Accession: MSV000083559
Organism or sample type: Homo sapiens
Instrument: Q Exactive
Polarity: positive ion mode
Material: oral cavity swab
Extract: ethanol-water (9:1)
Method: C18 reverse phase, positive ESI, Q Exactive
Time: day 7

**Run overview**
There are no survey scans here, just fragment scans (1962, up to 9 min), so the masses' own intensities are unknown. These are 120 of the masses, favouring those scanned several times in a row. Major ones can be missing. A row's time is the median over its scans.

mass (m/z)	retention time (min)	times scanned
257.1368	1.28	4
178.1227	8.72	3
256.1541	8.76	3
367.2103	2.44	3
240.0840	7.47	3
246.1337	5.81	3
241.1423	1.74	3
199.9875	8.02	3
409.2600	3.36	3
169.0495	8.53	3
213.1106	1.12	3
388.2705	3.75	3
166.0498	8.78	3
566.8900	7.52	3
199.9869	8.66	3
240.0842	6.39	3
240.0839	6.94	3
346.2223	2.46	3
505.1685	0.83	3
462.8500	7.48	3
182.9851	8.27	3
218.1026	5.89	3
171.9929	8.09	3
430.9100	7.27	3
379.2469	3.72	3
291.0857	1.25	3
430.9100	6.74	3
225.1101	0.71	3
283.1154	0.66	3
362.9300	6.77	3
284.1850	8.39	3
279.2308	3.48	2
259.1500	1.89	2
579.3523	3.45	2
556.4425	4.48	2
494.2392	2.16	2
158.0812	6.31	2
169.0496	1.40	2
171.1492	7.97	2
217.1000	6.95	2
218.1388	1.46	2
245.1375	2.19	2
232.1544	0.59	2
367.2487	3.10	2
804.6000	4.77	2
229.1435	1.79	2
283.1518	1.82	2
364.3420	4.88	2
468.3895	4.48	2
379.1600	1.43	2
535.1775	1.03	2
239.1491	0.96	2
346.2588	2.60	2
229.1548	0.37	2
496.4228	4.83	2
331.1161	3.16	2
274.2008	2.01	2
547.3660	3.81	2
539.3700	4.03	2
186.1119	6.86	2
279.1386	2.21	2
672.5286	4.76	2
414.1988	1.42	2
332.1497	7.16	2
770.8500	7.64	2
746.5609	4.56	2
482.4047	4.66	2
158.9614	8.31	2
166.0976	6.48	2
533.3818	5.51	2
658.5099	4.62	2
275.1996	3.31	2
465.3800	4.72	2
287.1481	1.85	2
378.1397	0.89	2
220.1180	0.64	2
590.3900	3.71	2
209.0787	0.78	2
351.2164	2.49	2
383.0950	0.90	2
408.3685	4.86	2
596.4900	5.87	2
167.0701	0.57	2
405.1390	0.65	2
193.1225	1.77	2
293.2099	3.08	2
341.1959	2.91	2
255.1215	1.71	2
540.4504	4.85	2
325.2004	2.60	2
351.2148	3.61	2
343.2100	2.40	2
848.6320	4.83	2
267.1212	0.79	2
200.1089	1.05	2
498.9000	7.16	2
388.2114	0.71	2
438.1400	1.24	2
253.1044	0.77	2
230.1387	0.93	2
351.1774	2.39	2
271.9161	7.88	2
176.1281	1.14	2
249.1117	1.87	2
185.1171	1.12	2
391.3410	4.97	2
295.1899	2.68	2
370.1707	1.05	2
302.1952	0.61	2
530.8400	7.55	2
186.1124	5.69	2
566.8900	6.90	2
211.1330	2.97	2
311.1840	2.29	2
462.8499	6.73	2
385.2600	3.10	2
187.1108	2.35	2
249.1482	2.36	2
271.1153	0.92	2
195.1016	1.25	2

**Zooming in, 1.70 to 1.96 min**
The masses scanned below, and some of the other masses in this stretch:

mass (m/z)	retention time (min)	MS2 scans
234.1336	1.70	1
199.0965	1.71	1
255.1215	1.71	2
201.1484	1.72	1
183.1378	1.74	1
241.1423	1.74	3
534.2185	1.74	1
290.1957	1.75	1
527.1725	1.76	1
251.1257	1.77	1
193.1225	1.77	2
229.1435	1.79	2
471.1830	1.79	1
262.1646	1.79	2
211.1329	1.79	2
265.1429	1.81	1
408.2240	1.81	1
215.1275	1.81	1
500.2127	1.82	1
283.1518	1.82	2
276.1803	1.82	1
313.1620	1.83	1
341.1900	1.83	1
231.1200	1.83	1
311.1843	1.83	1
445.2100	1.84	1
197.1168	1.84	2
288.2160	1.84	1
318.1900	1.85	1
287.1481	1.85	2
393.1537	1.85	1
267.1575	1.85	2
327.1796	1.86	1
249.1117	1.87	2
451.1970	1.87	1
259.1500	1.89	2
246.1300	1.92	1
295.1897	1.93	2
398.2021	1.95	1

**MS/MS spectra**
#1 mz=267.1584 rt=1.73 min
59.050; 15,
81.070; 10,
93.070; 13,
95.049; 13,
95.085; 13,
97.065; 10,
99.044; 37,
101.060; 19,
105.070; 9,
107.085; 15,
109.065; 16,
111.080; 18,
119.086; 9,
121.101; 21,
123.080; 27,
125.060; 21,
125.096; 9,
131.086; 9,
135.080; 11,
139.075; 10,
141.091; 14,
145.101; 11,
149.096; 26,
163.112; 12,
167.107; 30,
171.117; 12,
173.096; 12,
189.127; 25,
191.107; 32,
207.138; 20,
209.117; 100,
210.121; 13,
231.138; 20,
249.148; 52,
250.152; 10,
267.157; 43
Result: Ion formula C15H23O4+; adduct and structure open.
Fragment ions: m/z 59.050 C3H7O+; m/z 81.070 C6H9+; m/z 93.070 C7H9+; m/z 95.049 C6H7O+; m/z 95.085 C7H11+; m/z 97.065 C6H9O+; m/z 99.044 C5H7O2+; m/z 101.060 C5H9O2+; m/z 105.070 C8H9+; m/z 107.085 C8H11+; m/z 109.065 C7H9O+; m/z 111.080 C7H11O+; m/z 119.086 C9H11+; m/z 125.060 C7H9O2+; m/z 131.086 C10H11+; m/z 139.075 C8H11O2+; m/z 141.091 C8H13O2+; m/z 145.101 C11H13+; m/z 149.096 C10H13O+; m/z 163.112 C11H15O+; m/z 167.107 C10H15O2+; m/z 171.117 C13H15+; m/z 173.096 C12H13O+; m/z 189.127 C13H17O+; m/z 191.107 C12H15O2+; m/z 207.138 C13H19O2+; m/z 209.117 C12H17O3+; m/z 231.138 C15H19O2+; m/z 249.148 C15H21O3+; m/z 267.157 C15H23O4+ (precursor)

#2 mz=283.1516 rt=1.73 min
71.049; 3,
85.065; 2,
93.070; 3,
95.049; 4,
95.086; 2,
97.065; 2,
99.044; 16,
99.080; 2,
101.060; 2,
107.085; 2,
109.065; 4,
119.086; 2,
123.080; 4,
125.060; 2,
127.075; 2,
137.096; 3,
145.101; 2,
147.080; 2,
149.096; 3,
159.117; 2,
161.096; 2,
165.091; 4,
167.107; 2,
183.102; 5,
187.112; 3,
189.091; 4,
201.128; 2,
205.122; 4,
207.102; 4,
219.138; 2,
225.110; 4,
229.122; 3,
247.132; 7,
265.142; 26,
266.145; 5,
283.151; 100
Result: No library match. Candidate ion formulas, none certain: C13H24NaO5+, score 0.55. If right, neutral C13H24O5, [M+Na]+. If C13H24NaO5+: peaks explained: 265.142 C13H22NaO4+, 225.110 C10H18NaO4+, 205.122 C13H17O2+, 187.112 C13H15O+, 183.102 C10H15O3+, 167.107 C10H15O2+, 165.091 C10H13O2+, 161.096 C11H13O+, 159.117 C12H15+, 149.096 C10H13O+, 147.080 C10H11O+, 145.101 C11H13+, 137.096 C9H13O+, 127.075 C7H11O2+, 125.060 C7H9O2+, 119.086 C9H11+, 109.065 C7H9O+, 107.085 C8H11+, 101.060 C5H9O2+, 99.080 C6H11O+, 99.044 C5H7O2+, 97.065 C6H9O+, 95.086 C7H11+, 95.049 C6H7O+, 93.070 C7H9+, 85.065 C5H9O+, 71.049 C4H7O+. Losses from the precursor: H2O to 265.142, 2 H2O to 247.132.

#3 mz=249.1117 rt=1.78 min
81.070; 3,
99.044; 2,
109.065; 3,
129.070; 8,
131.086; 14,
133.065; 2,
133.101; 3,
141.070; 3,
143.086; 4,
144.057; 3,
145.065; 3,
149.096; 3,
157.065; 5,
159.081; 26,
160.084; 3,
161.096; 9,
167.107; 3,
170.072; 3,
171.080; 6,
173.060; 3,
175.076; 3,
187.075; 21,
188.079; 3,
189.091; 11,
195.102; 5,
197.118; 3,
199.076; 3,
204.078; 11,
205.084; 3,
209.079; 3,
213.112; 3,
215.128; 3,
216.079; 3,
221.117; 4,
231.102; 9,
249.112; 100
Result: Ion formula C14H17O4+; adduct and structure open.
Fragment ions: m/z 81.070 C6H9+; m/z 99.044 C5H7O2+; m/z 109.065 C7H9O+; m/z 129.070 C10H9+; m/z 131.086 C10H11+; m/z 133.065 C9H9O+; m/z 141.070 C11H9+; m/z 143.086 C11H11+; m/z 144.057 C10H8O+•; m/z 145.065 C10H9O+; m/z 149.096 C10H13O+; m/z 157.065 C11H9O+; m/z 159.081 C11H11O+; m/z 161.096 C11H13O+; m/z 167.107 C10H15O2+; m/z 170.072 C12H10O+•; m/z 171.080 C12H11O+; m/z 173.060 C11H9O2+; m/z 175.076 C11H11O2+; m/z 187.075 C12H11O2+; m/z 189.091 C12H13O2+; m/z 195.102 C11H15O3+; m/z 199.076 C13H11O2+; m/z 204.078 C12H12O3+•; m/z 216.079 C13H12O3+•; m/z 221.117 C13H17O3+; m/z 231.102 C14H15O3+; m/z 249.112 C14H17O4+ (precursor)

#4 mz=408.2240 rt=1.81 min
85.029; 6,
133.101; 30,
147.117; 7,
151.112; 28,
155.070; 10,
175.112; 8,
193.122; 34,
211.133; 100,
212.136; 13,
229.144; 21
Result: Level 3: related to the [M+NH4]+ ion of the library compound, CC(=O)CCC1=C(C)C(OC2OC(CO)C(O)C(O)C2O)C(O)CC1(C)C, with +O -CH2 (+1.9793 Da). Ion C18H34NO9+, neutral C18H30O9. The formula is firmer than the structure.
Fragment ions: m/z 85.029 C4H5O2+; m/z 147.117 C11H15+; m/z 151.112 C10H15O+; m/z 175.112 C12H15O+; m/z 193.122 C12H17O2+; m/z 211.133 C12H19O3+; m/z 229.144 C12H21O4+

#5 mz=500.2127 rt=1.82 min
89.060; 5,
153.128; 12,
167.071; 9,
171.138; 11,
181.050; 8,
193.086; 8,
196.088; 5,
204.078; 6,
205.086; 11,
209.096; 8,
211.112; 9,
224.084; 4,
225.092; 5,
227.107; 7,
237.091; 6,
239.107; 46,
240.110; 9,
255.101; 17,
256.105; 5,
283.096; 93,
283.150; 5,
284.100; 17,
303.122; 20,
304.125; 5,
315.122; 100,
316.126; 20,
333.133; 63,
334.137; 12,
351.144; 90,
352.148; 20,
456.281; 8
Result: Likely formula C23H30O11 ([M+NH4]+, ion C23H34NO11+).
Fragment ions: m/z 89.060 C4H9O2+; m/z 153.128 C10H17O+; m/z 167.071 C9H11O3+; m/z 171.138 C10H19O2+; m/z 181.050 C9H9O4+; m/z 193.086 C11H13O3+; m/z 205.086 C12H13O3+; m/z 209.096 C15H13O+; m/z 211.112 C15H15O+; m/z 225.092 C15H13O2+; m/z 227.107 C15H15O2+; m/z 237.091 C16H13O2+; m/z 239.107 C16H15O2+; m/z 255.101 C16H15O3+; m/z 303.122 C17H19O5+; m/z 333.133 C18H21O6+; m/z 351.144 C18H23O7+

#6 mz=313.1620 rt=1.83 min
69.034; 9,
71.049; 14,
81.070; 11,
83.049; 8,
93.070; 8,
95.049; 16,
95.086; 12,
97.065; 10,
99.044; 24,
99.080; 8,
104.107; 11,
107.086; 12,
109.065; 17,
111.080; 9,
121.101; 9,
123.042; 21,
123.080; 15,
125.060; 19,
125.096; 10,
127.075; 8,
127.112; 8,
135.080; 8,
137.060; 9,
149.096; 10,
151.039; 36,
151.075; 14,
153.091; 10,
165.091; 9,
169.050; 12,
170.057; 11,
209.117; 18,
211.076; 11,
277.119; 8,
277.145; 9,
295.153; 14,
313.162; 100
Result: Likely formula C14H26O6 ([M+Na]+, ion C14H26NaO6+). This scan alone may not settle the call.
Fragment ions: m/z 69.034 C4H5O+; m/z 71.049 C4H7O+; m/z 81.070 C6H9+; m/z 83.049 C5H7O+; m/z 93.070 C7H9+; m/z 95.049 C6H7O+; m/z 95.086 C7H11+; m/z 97.065 C6H9O+; m/z 99.044 C5H7O2+; m/z 99.080 C6H11O+; m/z 107.086 C8H11+; m/z 109.065 C7H9O+; m/z 111.080 C7H11O+; m/z 123.042 C5H8NaO2+; m/z 125.060 C7H9O2+; m/z 127.075 C7H11O2+; m/z 127.112 C8H15O+; m/z 137.060 C8H9O2+; m/z 149.096 C10H13O+; m/z 151.039 C8H7O3+; m/z 151.075 C9H11O2+; m/z 153.091 C9H13O2+; m/z 165.091 C10H13O2+; m/z 169.050 C8H9O4+; m/z 170.057 C8H10O4+•; m/z 209.117 C12H17O3+; m/z 295.153 C14H24NaO5+; m/z 313.162 C14H26NaO6+ (precursor)

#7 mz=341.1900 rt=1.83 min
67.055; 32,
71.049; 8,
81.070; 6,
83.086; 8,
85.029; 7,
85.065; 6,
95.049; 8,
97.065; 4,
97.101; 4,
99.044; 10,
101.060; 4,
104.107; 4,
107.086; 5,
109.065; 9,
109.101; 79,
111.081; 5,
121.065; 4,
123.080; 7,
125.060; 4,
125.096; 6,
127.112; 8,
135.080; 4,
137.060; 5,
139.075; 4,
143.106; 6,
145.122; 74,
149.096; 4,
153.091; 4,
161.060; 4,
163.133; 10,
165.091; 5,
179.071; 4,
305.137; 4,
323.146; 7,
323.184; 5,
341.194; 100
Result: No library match. No formula scored well. By mass alone: 163.133 C8H19O3+, 109.101 C8H13+, 107.086 C8H11+, 104.107 C5H14NO+, 85.029 C4H5O2+, 83.086 C6H11+, 81.070 C6H9+, 67.055 C5H7+.

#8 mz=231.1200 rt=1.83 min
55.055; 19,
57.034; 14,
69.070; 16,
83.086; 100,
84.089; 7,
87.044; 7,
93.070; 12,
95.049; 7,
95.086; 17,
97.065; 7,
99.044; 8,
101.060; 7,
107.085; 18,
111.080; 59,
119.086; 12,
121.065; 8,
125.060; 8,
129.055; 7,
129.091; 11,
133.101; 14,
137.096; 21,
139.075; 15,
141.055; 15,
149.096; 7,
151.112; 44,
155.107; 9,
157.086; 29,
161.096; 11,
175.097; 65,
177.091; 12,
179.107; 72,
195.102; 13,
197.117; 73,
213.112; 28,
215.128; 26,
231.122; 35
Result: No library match. No formula scored well. By mass alone: 119.086 C9H11+, 107.085 C8H11+, 95.086 C7H11+, 93.070 C7H9+, 69.070 C5H9+, 55.055 C4H7+.

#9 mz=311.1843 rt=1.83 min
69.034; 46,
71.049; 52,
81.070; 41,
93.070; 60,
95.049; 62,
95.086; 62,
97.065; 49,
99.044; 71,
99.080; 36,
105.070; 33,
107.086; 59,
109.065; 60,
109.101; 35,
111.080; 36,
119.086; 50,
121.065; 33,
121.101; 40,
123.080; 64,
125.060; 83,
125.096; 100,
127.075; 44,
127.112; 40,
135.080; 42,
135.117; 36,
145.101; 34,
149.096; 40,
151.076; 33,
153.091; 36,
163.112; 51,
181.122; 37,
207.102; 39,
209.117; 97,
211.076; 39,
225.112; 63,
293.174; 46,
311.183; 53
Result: Best ion formula, uncertain: C15H28NaO5+. Another ion of the same compound would help confirm this.
Fragment ions: m/z 69.034 C4H5O+; m/z 71.049 C4H7O+; m/z 81.070 C6H9+; m/z 93.070 C7H9+; m/z 95.049 C6H7O+; m/z 95.086 C7H11+; m/z 97.065 C6H9O+; m/z 99.044 C5H7O2+; m/z 99.080 C6H11O+; m/z 105.070 C8H9+; m/z 107.086 C8H11+; m/z 109.065 C7H9O+; m/z 109.101 C8H13+; m/z 111.080 C7H11O+; m/z 119.086 C9H11+; m/z 121.065 C8H9O+; m/z 125.060 C7H9O2+; m/z 127.075 C7H11O2+; m/z 127.112 C8H15O+; m/z 135.117 C10H15+; m/z 145.101 C11H13+; m/z 149.096 C10H13O+; m/z 151.076 C9H11O2+; m/z 153.091 C9H13O2+; m/z 163.112 C11H15O+; m/z 181.122 C11H17O2+; m/z 209.117 C12H17O3+; m/z 311.183 C15H28NaO5+ (precursor)

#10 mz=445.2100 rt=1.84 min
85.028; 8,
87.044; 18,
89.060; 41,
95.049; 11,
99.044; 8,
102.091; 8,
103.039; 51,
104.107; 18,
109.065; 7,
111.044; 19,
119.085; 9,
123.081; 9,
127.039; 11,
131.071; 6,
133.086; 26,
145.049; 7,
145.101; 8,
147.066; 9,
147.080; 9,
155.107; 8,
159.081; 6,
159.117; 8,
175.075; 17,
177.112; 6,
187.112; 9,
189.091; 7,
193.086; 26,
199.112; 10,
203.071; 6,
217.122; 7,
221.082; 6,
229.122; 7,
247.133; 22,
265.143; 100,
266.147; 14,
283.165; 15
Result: [M+H]+ of C21H32O10; probably dihydrophaseic acid 4-O-glucoside, CC(C=CC1(O)C2(C)COC1(C)CC(OC1OC(CO)C(O)C(O)C1O)C2)=CC(=O)O or a near isomer.
Fragment ions: m/z 85.028 C4H5O2+; m/z 87.044 C4H7O2+; m/z 89.060 C4H9O2+; m/z 95.049 C6H7O+; m/z 99.044 C5H7O2+; m/z 103.039 C4H7O3+; m/z 109.065 C7H9O+; m/z 111.044 C6H7O2+; m/z 119.085 C9H11+; m/z 127.039 C6H7O3+; m/z 131.071 C6H11O3+; m/z 145.049 C6H9O4+; m/z 145.101 C11H13+; m/z 147.066 C6H11O4+; m/z 147.080 C10H11O+; m/z 155.107 C9H15O2+; m/z 159.081 C11H11O+; m/z 159.117 C12H15+; m/z 175.075 C11H11O2+; m/z 177.112 C8H17O4+; m/z 187.112 C13H15O+; m/z 189.091 C12H13O2+; m/z 193.086 C11H13O3+; m/z 199.112 C14H15O+; m/z 203.071 C12H11O3+; m/z 217.122 C14H17O2+; m/z 221.082 C12H13O4+; m/z 229.122 C15H17O2+; m/z 247.133 C15H19O3+; m/z 265.143 C15H21O4+

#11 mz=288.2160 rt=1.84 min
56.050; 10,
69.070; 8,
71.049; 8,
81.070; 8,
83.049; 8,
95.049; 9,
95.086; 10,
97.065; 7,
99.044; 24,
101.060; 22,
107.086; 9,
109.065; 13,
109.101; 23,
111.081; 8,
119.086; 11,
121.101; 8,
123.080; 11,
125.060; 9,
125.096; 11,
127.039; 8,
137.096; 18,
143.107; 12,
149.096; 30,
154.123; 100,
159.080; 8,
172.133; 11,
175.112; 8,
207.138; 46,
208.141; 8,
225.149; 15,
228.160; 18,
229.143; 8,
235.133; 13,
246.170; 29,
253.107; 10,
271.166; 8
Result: Best ion formula, uncertain: C15H30NO4+.
Fragment ions: m/z 69.070 C5H9+; m/z 71.049 C4H7O+; m/z 81.070 C6H9+; m/z 83.049 C5H7O+; m/z 95.049 C6H7O+; m/z 95.086 C7H11+; m/z 97.065 C6H9O+; m/z 99.044 C5H7O2+; m/z 101.060 C5H9O2+; m/z 107.086 C8H11+; m/z 109.065 C7H9O+; m/z 109.101 C8H13+; m/z 111.081 C7H11O+; m/z 119.086 C9H11+; m/z 125.060 C7H9O2+; m/z 127.039 C6H7O3+; m/z 137.096 C9H13O+; m/z 143.107 C8H15O2+; m/z 149.096 C10H13O+; m/z 154.123 C9H16NO+; m/z 172.133 C9H18NO2+; m/z 175.112 C12H15O+; m/z 207.138 C13H19O2+; m/z 225.149 C13H21O3+; m/z 228.160 C12H22NO3+; m/z 229.143 C12H21O4+; m/z 246.170 C12H24NO4+

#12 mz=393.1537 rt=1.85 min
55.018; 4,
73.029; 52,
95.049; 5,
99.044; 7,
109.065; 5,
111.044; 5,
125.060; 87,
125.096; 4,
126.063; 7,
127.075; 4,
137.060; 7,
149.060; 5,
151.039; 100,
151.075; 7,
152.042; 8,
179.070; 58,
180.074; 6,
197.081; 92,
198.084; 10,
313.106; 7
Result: Ion formula C20H25O8+; adduct and structure open.
Fragment ions: m/z 55.018 C3H3O+; m/z 73.029 C3H5O2+; m/z 95.049 C6H7O+; m/z 99.044 C5H7O2+; m/z 109.065 C7H9O+; m/z 111.044 C6H7O2+; m/z 125.060 C7H9O2+; m/z 127.075 C7H11O2+; m/z 137.060 C8H9O2+; m/z 149.060 C9H9O2+; m/z 151.039 C8H7O3+; m/z 151.075 C9H11O2+; m/z 179.070 C10H11O3+; m/z 197.081 C10H13O4+; m/z 313.106 C18H17O5+

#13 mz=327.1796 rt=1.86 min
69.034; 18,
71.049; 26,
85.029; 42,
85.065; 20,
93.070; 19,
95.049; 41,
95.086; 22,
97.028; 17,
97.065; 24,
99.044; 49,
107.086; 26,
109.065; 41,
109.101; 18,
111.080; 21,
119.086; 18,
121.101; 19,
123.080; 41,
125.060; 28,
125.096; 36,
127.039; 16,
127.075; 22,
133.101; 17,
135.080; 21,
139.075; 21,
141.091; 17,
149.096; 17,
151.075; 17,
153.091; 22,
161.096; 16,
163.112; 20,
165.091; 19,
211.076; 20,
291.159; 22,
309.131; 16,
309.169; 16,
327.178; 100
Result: Best ion formula, uncertain: C17H27O6+. Another ion of the same compound would help confirm this.
Fragment ions: m/z 69.034 C4H5O+; m/z 71.049 C4H7O+; m/z 85.029 C4H5O2+; m/z 85.065 C5H9O+; m/z 93.070 C7H9+; m/z 95.049 C6H7O+; m/z 95.086 C7H11+; m/z 97.028 C5H5O2+; m/z 97.065 C6H9O+; m/z 99.044 C5H7O2+; m/z 107.086 C8H11+; m/z 109.065 C7H9O+; m/z 109.101 C8H13+; m/z 111.080 C7H11O+; m/z 119.086 C9H11+; m/z 125.060 C7H9O2+; m/z 127.039 C6H7O3+; m/z 127.075 C7H11O2+; m/z 139.075 C8H11O2+; m/z 141.091 C8H13O2+; m/z 149.096 C10H13O+; m/z 151.075 C9H11O2+; m/z 153.091 C9H13O2+; m/z 161.096 C11H13O+; m/z 163.112 C11H15O+; m/z 165.091 C10H13O2+; m/z 211.076 C14H11O2+; m/z 291.159 C17H23O4+; m/z 309.169 C17H25O5+; m/z 327.178 C17H27O6+ (precursor)

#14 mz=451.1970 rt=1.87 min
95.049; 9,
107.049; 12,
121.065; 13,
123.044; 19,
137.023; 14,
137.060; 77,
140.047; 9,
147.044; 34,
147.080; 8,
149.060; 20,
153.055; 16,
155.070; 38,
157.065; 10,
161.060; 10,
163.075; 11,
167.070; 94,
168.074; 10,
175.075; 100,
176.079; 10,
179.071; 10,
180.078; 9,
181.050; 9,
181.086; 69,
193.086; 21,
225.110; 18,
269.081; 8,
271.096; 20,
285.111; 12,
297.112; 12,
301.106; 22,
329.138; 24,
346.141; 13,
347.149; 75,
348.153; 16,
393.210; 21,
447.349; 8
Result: Likely formula C23H30O9 ([M+H]+, ion C23H31O9+).
Fragment ions: m/z 95.049 C6H7O+; m/z 107.049 C7H7O+; m/z 121.065 C8H9O+; m/z 123.044 C7H7O2+; m/z 137.023 C7H5O3+; m/z 137.060 C8H9O2+; m/z 147.044 C9H7O2+; m/z 147.080 C10H11O+; m/z 149.060 C9H9O2+; m/z 153.055 C8H9O3+; m/z 155.070 C8H11O3+; m/z 157.065 C11H9O+; m/z 161.060 C10H9O2+; m/z 163.075 C10H11O2+; m/z 167.070 C9H11O3+; m/z 175.075 C11H11O2+; m/z 179.071 C10H11O3+; m/z 181.050 C9H9O4+; m/z 181.086 C10H13O3+; m/z 193.086 C11H13O3+; m/z 271.096 C16H15O4+; m/z 285.111 C17H17O4+; m/z 301.106 C17H17O5+; m/z 329.138 C19H21O5+; m/z 346.141 C19H22O6+•; m/z 347.149 C19H23O6+

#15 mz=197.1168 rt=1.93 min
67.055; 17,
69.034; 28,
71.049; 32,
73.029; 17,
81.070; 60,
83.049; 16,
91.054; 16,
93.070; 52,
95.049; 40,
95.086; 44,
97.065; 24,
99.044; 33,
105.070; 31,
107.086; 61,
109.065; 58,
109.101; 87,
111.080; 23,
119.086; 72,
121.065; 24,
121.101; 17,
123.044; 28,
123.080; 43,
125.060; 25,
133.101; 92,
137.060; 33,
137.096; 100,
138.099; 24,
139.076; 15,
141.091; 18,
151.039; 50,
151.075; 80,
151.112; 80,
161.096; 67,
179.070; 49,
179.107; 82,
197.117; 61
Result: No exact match. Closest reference: 5-(6-Methyl-6-hydroxyheptyl)furan-2(5H)-one, CC(C)(O)CCCCCC1C=CC(=O)O1 ([M+H-H2O]+ 195.1380), shifted by +1.9793 (+O -CH2). Ion formula C11H17O3+. The link is tentative.
Fragment ions: m/z 67.055 C5H7+; m/z 69.034 C4H5O+; m/z 71.049 C4H7O+; m/z 73.029 C3H5O2+; m/z 81.070 C6H9+; m/z 83.049 C5H7O+; m/z 93.070 C7H9+; m/z 95.049 C6H7O+; m/z 95.086 C7H11+; m/z 97.065 C6H9O+; m/z 99.044 C5H7O2+; m/z 105.070 C8H9+; m/z 107.086 C8H11+; m/z 109.065 C7H9O+; m/z 109.101 C8H13+; m/z 111.080 C7H11O+; m/z 119.086 C9H11+; m/z 121.065 C8H9O+; m/z 123.044 C7H7O2+; m/z 125.060 C7H9O2+; m/z 137.060 C8H9O2+; m/z 137.096 C9H13O+; m/z 139.076 C8H11O2+; m/z 151.075 C9H11O2+; m/z 151.112 C10H15O+; m/z 161.096 C11H13O+; m/z 179.107 C11H15O2+; m/z 197.117 C11H17O3+ (precursor)

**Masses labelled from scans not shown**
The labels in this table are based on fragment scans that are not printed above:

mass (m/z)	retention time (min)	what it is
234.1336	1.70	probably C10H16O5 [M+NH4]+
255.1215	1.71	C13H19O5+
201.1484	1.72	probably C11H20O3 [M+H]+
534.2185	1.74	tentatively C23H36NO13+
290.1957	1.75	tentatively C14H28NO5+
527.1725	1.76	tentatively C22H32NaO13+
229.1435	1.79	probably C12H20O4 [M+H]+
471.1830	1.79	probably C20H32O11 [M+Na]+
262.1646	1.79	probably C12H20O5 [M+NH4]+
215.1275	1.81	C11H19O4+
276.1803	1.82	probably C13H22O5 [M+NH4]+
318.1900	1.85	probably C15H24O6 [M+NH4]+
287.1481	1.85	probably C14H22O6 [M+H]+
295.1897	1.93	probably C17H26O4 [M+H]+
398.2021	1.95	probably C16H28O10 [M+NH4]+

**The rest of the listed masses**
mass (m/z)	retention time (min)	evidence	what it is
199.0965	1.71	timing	probably [M+H-H2O]+ of the molecule that gives 234.1336 (C10H16O5)
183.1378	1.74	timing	probably [M+H-H2O]+ of the molecule that gives 201.1484 (C11H20O3)
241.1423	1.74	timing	probably [M+H-H2O]+ of the molecule that gives 276.1803 (C13H22O5)
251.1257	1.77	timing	probably [M+Na]+ of the molecule that gives 229.1435 (C12H20O4)
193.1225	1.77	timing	probably [M+H-2H2O]+ of the molecule that gives 229.1435 (C12H20O4)
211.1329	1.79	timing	probably [M+H-H2O]+ of the molecule that gives 229.1435 (C12H20O4)
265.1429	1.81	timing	probably [M+H-2H2O]+ of the molecule that gives 318.1900 (C15H24O6)
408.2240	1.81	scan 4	probably C18H30O9 [M+NH4]+
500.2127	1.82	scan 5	probably C23H30O11 [M+NH4]+
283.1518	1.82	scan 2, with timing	probably [M+H-H2O]+ of the molecule that gives 318.1900 (C15H24O6)
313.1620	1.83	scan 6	probably C14H26O6 [M+Na]+
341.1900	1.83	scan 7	unassigned
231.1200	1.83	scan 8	unassigned
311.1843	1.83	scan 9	tentatively C15H28NaO5+
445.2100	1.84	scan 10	likely dihydrophaseic acid 4-O-glucoside or an isomer, C21H32O10 [M+H]+
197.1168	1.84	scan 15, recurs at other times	C11H17O3+ (perhaps background, or a peak's tail)
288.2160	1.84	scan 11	tentatively C15H30NO4+
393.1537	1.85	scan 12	C20H25O8+
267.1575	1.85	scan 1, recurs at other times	C15H23O4+ (perhaps background, or a peak's tail)
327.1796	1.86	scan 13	tentatively C17H27O6+
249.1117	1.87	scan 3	C14H17O4+
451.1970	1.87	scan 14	probably C23H30O9 [M+H]+
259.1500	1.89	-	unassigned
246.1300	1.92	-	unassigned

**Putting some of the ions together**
- At 1.70 min, 2 masses probably come from one molecule, C10H16O5: 234.1336 [M+NH4]+ and 199.0965 [M+H-H2O]+.
- At 1.72 min, 2 masses probably come from one molecule, C11H20O3: 201.1484 [M+H]+ and 183.1378 [M+H-H2O]+.
- At 1.79 min, 4 masses probably come from one molecule, C12H20O4: 229.1435 [M+H]+, 251.1257 [M+Na]+, 211.1329 [M+H-H2O]+ and 193.1225 [M+H-2H2O]+.
- At 1.82 min, 2 masses probably come from one molecule, C13H22O5: 276.1803 [M+NH4]+ and 241.1423 [M+H-H2O]+.
- At 1.85 min, 3 masses probably come from one molecule, C15H24O6: 318.1900 [M+NH4]+, 283.1518 [M+H-H2O]+ and 265.1429 [M+H-2H2O]+.